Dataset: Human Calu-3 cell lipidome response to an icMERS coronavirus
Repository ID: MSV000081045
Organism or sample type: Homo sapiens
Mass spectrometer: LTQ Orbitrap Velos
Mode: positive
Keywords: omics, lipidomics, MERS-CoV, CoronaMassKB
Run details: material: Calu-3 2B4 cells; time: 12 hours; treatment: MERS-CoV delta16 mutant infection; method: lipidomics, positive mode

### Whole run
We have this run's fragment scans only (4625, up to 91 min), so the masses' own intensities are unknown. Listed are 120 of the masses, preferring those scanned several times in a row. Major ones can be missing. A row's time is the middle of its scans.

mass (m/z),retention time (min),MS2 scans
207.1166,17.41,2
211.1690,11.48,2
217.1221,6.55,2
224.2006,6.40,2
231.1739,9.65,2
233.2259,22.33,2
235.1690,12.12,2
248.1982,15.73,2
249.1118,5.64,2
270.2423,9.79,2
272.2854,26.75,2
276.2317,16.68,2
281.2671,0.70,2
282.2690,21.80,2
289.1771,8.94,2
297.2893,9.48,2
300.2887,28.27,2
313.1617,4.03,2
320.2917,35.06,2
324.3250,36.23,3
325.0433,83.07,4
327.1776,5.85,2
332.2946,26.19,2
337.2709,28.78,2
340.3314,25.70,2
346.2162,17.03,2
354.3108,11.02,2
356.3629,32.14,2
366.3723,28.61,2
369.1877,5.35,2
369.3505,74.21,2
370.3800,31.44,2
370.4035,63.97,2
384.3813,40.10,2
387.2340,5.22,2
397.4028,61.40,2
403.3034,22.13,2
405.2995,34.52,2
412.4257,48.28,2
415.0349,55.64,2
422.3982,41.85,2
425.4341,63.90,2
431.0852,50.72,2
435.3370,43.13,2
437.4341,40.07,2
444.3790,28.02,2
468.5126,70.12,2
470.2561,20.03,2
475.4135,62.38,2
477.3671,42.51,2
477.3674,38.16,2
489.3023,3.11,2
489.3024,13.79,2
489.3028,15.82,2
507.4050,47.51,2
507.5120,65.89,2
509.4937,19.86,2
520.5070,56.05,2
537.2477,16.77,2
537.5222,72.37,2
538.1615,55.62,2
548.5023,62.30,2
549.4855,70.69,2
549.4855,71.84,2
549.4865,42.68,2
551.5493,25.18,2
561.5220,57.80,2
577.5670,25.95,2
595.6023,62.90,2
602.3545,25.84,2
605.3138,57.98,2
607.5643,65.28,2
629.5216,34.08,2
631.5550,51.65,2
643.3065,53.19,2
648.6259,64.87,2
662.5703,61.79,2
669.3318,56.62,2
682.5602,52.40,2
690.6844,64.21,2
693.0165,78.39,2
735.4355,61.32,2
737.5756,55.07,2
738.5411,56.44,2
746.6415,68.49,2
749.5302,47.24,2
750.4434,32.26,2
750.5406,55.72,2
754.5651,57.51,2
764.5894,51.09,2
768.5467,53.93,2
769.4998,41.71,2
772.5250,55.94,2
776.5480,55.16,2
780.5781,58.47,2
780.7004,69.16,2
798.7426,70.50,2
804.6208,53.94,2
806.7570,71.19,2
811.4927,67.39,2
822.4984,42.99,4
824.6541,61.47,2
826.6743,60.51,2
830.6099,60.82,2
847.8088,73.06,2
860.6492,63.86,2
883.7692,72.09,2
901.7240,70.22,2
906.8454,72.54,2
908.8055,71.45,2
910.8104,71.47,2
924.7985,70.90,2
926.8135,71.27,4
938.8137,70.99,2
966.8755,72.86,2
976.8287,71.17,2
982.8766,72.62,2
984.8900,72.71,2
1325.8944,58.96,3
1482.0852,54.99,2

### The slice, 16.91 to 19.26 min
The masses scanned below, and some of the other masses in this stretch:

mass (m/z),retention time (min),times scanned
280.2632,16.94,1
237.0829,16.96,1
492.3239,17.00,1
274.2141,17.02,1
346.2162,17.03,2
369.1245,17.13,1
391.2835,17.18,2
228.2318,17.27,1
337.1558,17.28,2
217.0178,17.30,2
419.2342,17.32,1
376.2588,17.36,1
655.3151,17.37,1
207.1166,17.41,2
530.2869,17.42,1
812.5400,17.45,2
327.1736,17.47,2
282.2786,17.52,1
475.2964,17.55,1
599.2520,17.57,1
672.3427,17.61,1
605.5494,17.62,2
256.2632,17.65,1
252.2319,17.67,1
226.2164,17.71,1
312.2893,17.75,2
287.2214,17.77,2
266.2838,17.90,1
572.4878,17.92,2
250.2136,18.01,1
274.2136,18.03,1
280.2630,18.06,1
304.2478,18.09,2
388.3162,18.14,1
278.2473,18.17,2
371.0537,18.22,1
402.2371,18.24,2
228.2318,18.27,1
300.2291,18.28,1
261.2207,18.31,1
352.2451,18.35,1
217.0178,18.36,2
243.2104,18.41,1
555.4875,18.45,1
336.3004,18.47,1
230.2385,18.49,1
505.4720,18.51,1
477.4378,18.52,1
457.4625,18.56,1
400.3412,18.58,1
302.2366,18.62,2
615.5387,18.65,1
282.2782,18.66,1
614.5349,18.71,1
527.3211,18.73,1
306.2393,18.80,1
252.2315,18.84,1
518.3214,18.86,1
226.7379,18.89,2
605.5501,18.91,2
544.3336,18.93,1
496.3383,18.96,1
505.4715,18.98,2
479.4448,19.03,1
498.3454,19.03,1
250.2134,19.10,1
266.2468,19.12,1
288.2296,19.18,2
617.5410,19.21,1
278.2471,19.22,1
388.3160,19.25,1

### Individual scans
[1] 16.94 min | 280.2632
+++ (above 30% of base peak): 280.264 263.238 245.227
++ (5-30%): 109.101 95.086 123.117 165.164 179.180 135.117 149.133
The ion is C18H34NO+.
Assigned peaks: 280.264 precursor | 263.238 C18H31O+ | 245.227 C18H29+ | 179.180 C13H23+ | 165.164 C12H21+ | 149.133 C11H17+ | 135.117 C10H15+ | 123.117 C9H15+ | 109.101 C8H13+ | 95.086 C7H11+

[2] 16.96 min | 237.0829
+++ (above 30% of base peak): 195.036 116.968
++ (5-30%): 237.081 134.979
Reads as inorganic or metal-containing ion.

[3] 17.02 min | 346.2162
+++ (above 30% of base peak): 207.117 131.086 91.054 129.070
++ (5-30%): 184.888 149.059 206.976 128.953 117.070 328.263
Best ion formula, uncertain: C24H28NO+. A better scan would help confirm this.
Assigned peaks: 207.117 C16H15+ | 131.086 C10H11+ | 129.070 C10H9+ | 117.070 C9H9+ | 91.054 C7H7+

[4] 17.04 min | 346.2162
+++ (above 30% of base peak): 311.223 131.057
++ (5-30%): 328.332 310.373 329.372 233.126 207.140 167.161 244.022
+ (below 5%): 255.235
Best ion formula, uncertain: C24H28NO+. A better scan would help confirm this. Much of the strong signal is not assigned to this ion.

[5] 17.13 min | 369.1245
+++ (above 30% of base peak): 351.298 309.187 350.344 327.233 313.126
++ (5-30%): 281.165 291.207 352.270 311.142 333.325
The ion is C21H22O4P+. A better scan would help confirm this.

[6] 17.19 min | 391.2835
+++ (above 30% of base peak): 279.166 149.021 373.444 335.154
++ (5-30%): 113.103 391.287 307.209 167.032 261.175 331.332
Ion C24H39O4+, likely [M+H]+ of C24H38O4; structure open. Much of the strong signal is not assigned to this ion.

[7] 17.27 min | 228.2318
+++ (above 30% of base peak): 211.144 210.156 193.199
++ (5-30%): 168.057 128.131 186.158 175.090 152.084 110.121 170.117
Best ion formula, uncertain: C14H30NO+. A better scan would help confirm this. Much of the strong signal is not assigned to this ion.

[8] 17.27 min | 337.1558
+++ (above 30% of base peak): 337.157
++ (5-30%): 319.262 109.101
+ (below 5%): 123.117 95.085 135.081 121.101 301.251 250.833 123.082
Small ions: 123.117 C9H15+, 121.101 C9H13+, 109.101 C8H13+, 95.085 C7H11+.

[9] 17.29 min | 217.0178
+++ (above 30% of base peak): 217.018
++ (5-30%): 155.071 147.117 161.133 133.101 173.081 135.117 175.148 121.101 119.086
Not annotated.

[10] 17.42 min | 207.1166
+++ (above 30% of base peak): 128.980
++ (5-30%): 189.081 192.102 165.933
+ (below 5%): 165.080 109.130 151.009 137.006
The ion is C16H15+. A better scan would help confirm this. Much of the strong signal is not assigned to this ion.

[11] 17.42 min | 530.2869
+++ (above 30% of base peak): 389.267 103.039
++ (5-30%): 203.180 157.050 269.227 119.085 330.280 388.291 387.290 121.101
The ion is C26H45NO8P+. Class: Glycerophospholipids.
Assigned peaks: 387.290 C25H39O3+ | 330.280 C22H36NO+ | 269.227 C20H29+ | 203.180 C15H23+ | 157.050 C7H9O4+ | 121.101 C9H13+ | 119.085 C9H11+ | 103.039 C4H7O3+

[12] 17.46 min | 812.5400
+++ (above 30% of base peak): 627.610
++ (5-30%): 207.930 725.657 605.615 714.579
Best ion formula, uncertain: C44H79NO10P+. Class: Glycerophospholipids. A better scan would help confirm this.
Assigned peaks: 627.610 C43H79O2+

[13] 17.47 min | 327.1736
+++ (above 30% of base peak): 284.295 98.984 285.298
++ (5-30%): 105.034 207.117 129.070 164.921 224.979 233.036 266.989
Best ion formula, uncertain: C24H23O+. Much of the strong signal is not assigned to this ion.

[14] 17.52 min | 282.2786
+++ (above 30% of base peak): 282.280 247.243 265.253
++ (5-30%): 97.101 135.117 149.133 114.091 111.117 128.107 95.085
FA 18:1 amide, C18H35NO, [M+H]+ (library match). Belongs to fatty acid amide.
Assigned peaks: 282.280 precursor | 265.253 C18H33O+ | 247.243 C18H31+ | 149.133 C11H17+ | 135.117 C10H15+ | 128.107 C7H14NO+ | 114.091 C6H12NO+ | 111.117 C8H15+ | 97.101 C7H13+ | 95.085 C7H11+

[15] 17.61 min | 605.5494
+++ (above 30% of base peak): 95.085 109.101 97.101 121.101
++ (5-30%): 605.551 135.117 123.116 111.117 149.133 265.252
The ion is C39H73O4+. Class: Glycerolipids.
Assigned peaks: 605.551 precursor | 265.252 C18H33O+ | 149.133 C11H17+ | 135.117 C10H15+ | 123.116 C9H15+ | 121.101 C9H13+ | 111.117 C8H15+ | 109.101 C8H13+ | 97.101 C7H13+ | 95.085 C7H11+

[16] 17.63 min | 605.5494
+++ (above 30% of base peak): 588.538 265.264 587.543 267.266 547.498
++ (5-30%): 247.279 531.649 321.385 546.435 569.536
Best ion formula, uncertain: C39H73O4+.

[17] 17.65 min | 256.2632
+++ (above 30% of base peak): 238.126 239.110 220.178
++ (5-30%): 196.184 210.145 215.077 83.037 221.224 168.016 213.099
Best ion formula, uncertain: C16H34NO+. A better scan would help confirm this. Much of the strong signal is not assigned to this ion.

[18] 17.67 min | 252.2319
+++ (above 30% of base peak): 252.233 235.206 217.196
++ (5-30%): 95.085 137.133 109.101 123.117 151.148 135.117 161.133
The ion is C16H30NO+. Class: Fatty Acyls.
Assigned peaks: 252.233 precursor | 235.206 C16H27O+ | 217.196 C16H25+ | 151.148 C11H19+ | 137.133 C10H17+ | 135.117 C10H15+ | 123.117 C9H15+ | 109.101 C8H13+ | 95.085 C7H11+

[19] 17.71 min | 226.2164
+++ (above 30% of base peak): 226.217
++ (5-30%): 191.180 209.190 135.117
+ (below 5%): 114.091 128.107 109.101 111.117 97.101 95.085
The ion is C14H28NO+. Class: Fatty Acyls.
Assigned peaks: 226.217 precursor | 209.190 C14H25O+ | 191.180 C14H23+ | 128.107 C7H14NO+ | 114.091 C6H12NO+ | 111.117 C8H15+ | 109.101 C8H13+ | 97.101 C7H13+ | 95.085 C7H11+

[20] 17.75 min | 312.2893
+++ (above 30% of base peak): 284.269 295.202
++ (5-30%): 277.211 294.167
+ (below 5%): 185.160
Best ion formula, uncertain: C19H38NO2+.

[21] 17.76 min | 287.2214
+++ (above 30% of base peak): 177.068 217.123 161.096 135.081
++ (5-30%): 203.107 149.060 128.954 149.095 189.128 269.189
Best ion formula, uncertain: C16H31O4+. A better scan would help confirm this.

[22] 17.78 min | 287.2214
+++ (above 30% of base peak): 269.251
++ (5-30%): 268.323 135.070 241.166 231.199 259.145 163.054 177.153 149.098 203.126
The ion is C16H31O4+. A better scan would help confirm this. Much of the strong signal is not assigned to this ion.

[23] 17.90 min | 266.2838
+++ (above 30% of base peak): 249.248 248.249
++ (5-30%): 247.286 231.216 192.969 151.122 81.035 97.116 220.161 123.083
Best ion formula, uncertain: C18H36N+. A better scan would help confirm this. Much of the strong signal is not assigned to this ion.

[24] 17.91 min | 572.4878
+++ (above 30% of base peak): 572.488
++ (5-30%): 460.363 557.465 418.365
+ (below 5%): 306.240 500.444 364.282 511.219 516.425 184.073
Best ion formula, uncertain: C33H66NO6+. A better scan would help confirm this.
Assigned peaks: 572.488 precursor | 516.425 C29H58NO6+ | 460.363 C25H50NO6+

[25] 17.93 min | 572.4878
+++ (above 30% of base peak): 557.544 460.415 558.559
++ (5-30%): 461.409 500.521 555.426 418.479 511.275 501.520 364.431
Best ion formula, uncertain: C33H66NO6+. A better scan would help confirm this.

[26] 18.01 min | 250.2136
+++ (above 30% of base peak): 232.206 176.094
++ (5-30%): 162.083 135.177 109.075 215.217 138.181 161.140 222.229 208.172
Unassigned.

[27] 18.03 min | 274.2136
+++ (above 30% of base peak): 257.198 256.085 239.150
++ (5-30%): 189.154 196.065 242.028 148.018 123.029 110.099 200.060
Best ion formula, uncertain: C16H29NNaO+. This ion alone may not settle the call. Much of the strong signal is not assigned to this ion.

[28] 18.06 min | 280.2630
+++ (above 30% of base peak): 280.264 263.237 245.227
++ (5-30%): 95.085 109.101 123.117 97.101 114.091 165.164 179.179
Ion C18H34NO+, likely [M+H]+ of C18H33NO; structure open.
Assigned peaks: 280.264 precursor | 263.237 C18H31O+ | 245.227 C18H29+ | 179.179 C13H23+ | 165.164 C12H21+ | 123.117 C9H15+ | 114.091 C6H12NO+ | 109.101 C8H13+ | 97.101 C7H13+ | 95.085 C7H11+

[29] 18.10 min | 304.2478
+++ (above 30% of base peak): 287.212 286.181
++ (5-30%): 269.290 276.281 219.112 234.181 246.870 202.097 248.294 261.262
Best ion formula, uncertain: C16H34NO4+. A better scan would help confirm this. Much of the strong signal is not assigned to this ion.

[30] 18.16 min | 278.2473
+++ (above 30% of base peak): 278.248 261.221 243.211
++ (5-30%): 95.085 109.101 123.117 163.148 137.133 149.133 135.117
The ion is C18H32NO+.
Assigned peaks: 278.248 precursor | 261.221 C18H29O+ | 243.211 C18H27+ | 163.148 C12H19+ | 149.133 C11H17+ | 137.133 C10H17+ | 135.117 C10H15+ | 123.117 C9H15+ | 109.101 C8H13+ | 95.085 C7H11+

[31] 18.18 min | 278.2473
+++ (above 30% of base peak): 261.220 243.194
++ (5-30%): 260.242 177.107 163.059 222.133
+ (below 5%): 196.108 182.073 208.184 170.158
Best ion formula, uncertain: C18H32NO+.

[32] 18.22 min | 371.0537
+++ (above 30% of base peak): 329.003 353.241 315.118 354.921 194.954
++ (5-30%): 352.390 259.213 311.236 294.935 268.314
Reads as metal adduct ion. A better scan would help confirm this.

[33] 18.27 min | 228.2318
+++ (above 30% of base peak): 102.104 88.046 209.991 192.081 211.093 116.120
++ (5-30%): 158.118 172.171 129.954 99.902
Best ion formula, uncertain: C14H30NO+. Much of the strong signal is not assigned to this ion.

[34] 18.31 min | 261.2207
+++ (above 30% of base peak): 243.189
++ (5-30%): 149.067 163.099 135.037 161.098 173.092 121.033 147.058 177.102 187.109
Best ion formula, uncertain: C18H29O+. A better scan would help confirm this. Much of the strong signal is not assigned to this ion.

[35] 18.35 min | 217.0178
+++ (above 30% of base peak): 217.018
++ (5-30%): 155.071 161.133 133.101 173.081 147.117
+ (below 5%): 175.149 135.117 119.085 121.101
Unknown.

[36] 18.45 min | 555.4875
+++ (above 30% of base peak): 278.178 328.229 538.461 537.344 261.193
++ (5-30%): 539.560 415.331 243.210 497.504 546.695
Best ion formula, uncertain: C36H63N2O2+.

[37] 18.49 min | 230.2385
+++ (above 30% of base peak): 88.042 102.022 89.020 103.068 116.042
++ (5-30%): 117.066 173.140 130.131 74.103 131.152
No annotation.

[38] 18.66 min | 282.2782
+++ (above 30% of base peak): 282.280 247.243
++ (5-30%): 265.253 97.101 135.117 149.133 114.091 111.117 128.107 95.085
C18H35NO, seen as [M+H]+: FA 18:1 amide. Class: fatty acid amide.
Assigned peaks: 282.280 precursor | 265.253 C18H33O+ | 247.243 C18H31+ | 149.133 C11H17+ | 135.117 C10H15+ | 128.107 C7H14NO+ | 114.091 C6H12NO+ | 111.117 C8H15+ | 97.101 C7H13+ | 95.085 C7H11+

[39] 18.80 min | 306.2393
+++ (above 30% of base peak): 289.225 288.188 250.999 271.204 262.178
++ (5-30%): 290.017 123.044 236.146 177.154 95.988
Mass differences fit H2O + NH3 to 271.204.

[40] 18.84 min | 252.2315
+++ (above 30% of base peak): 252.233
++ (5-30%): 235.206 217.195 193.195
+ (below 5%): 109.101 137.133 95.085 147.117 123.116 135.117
The ion is C16H30NO+. Class: Fatty Acyls.
Assigned peaks: 252.233 precursor | 235.206 C16H27O+ | 217.195 C16H25+ | 193.195 C14H25+ | 137.133 C10H17+ | 135.117 C10H15+ | 123.116 C9H15+ | 109.101 C8H13+ | 95.085 C7H11+

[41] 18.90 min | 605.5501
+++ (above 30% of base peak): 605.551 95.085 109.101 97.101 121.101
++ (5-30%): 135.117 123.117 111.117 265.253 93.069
The ion is C39H73O4+. Class: Glycerolipids.
Assigned peaks: 605.551 precursor | 265.253 C18H33O+ | 135.117 C10H15+ | 123.117 C9H15+ | 121.101 C9H13+ | 111.117 C8H15+ | 109.101 C8H13+ | 97.101 C7H13+ | 95.085 C7H11+ | 93.069 C7H9+

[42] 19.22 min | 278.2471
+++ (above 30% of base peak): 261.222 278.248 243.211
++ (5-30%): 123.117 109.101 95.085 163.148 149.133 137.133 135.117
The ion is C18H32NO+.
Assigned peaks: 278.248 precursor | 261.222 C18H29O+ | 243.211 C18H27+ | 163.148 C12H19+ | 149.133 C11H17+ | 137.133 C10H17+ | 135.117 C10H15+ | 123.117 C9H15+ | 109.101 C8H13+ | 95.085 C7H11+

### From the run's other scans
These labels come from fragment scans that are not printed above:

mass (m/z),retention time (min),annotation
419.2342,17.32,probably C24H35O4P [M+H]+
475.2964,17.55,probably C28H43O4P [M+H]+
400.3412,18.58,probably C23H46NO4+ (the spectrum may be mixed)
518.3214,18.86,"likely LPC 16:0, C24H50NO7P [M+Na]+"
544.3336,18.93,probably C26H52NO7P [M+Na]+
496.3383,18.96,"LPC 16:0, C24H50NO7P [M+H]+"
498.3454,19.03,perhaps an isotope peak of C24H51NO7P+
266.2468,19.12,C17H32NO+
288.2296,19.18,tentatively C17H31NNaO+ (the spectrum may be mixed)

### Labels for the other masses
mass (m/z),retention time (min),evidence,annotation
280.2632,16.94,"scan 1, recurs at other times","C18H34NO+ (perhaps background, or a peak's tail)"
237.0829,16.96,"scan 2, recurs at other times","probably an inorganic or metal-containing ion (perhaps background, or a peak's tail)"
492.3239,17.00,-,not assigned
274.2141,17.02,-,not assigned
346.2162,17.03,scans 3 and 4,tentatively C24H28NO+
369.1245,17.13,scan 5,probably C21H22O4P+
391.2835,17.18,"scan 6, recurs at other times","probably C24H38O4 [M+H]+ (the spectrum may be mixed) (perhaps background, or a peak's tail)"
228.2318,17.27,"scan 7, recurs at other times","tentatively C14H30NO+ (the spectrum may be mixed) (perhaps background, or a peak's tail)"
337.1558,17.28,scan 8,not assigned
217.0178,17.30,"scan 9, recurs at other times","not assigned (perhaps background, or a peak's tail)"
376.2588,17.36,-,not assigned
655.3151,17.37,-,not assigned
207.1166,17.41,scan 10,probably C16H15+ (the spectrum may be mixed)
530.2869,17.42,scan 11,C26H45NO8P+
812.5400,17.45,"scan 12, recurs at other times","tentatively C44H79NO10P+ (perhaps background, or a peak's tail)"
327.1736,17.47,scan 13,tentatively C24H23O+ (the spectrum may be mixed)
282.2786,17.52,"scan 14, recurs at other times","putatively FA 18:1 amide, C18H35NO [M+H]+, usually a lab contaminant (perhaps background, or a peak's tail)"
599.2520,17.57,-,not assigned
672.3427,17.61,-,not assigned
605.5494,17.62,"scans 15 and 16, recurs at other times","C39H73O4+ (perhaps background, or a peak's tail)"
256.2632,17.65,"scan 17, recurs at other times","tentatively C16H34NO+ (the spectrum may be mixed) (perhaps background, or a peak's tail)"
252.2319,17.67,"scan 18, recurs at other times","C16H30NO+ (perhaps background, or a peak's tail)"
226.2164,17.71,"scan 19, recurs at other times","C14H28NO+ (perhaps background, or a peak's tail)"
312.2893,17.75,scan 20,tentatively C19H38NO2+
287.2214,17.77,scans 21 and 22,tentatively C16H31O4+
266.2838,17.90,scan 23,tentatively C18H36N+ (the spectrum may be mixed)
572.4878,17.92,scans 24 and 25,tentatively C33H66NO6+
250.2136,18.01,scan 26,not assigned
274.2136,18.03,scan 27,tentatively C16H29NNaO+ (the spectrum may be mixed)
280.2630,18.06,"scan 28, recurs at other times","probably C18H33NO [M+H]+ (perhaps background, or a peak's tail)"
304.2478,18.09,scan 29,tentatively C16H34NO4+ (the spectrum may be mixed)
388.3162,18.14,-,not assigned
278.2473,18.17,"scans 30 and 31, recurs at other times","C18H32NO+ (perhaps background, or a peak's tail)"
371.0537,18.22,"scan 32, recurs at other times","probably a metal adduct ion (perhaps background, or a peak's tail)"
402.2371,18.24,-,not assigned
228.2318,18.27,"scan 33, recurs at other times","tentatively C14H30NO+ (the spectrum may be mixed) (perhaps background, or a peak's tail)"
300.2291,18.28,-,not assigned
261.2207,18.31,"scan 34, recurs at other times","tentatively C18H29O+ (the spectrum may be mixed) (perhaps background, or a peak's tail)"
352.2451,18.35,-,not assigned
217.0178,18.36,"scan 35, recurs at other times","not assigned (perhaps background, or a peak's tail)"
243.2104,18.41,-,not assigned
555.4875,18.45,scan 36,tentatively C36H63N2O2+
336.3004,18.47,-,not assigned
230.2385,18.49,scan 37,not assigned
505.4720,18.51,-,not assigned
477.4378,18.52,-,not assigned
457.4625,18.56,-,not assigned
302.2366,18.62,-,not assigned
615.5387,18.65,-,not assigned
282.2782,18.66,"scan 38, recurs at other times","putatively FA 18:1 amide, C18H35NO [M+H]+, usually a lab contaminant (perhaps background, or a peak's tail)"
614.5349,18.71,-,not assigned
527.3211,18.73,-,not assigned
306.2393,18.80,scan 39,not assigned
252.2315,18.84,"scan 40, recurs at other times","C16H30NO+ (perhaps background, or a peak's tail)"
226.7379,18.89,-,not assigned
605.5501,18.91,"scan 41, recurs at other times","C39H73O4+ (perhaps background, or a peak's tail)"
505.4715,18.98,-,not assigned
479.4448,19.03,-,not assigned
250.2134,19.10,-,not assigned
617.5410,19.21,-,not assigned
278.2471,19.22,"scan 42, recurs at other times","C18H32NO+ (perhaps background, or a peak's tail)"
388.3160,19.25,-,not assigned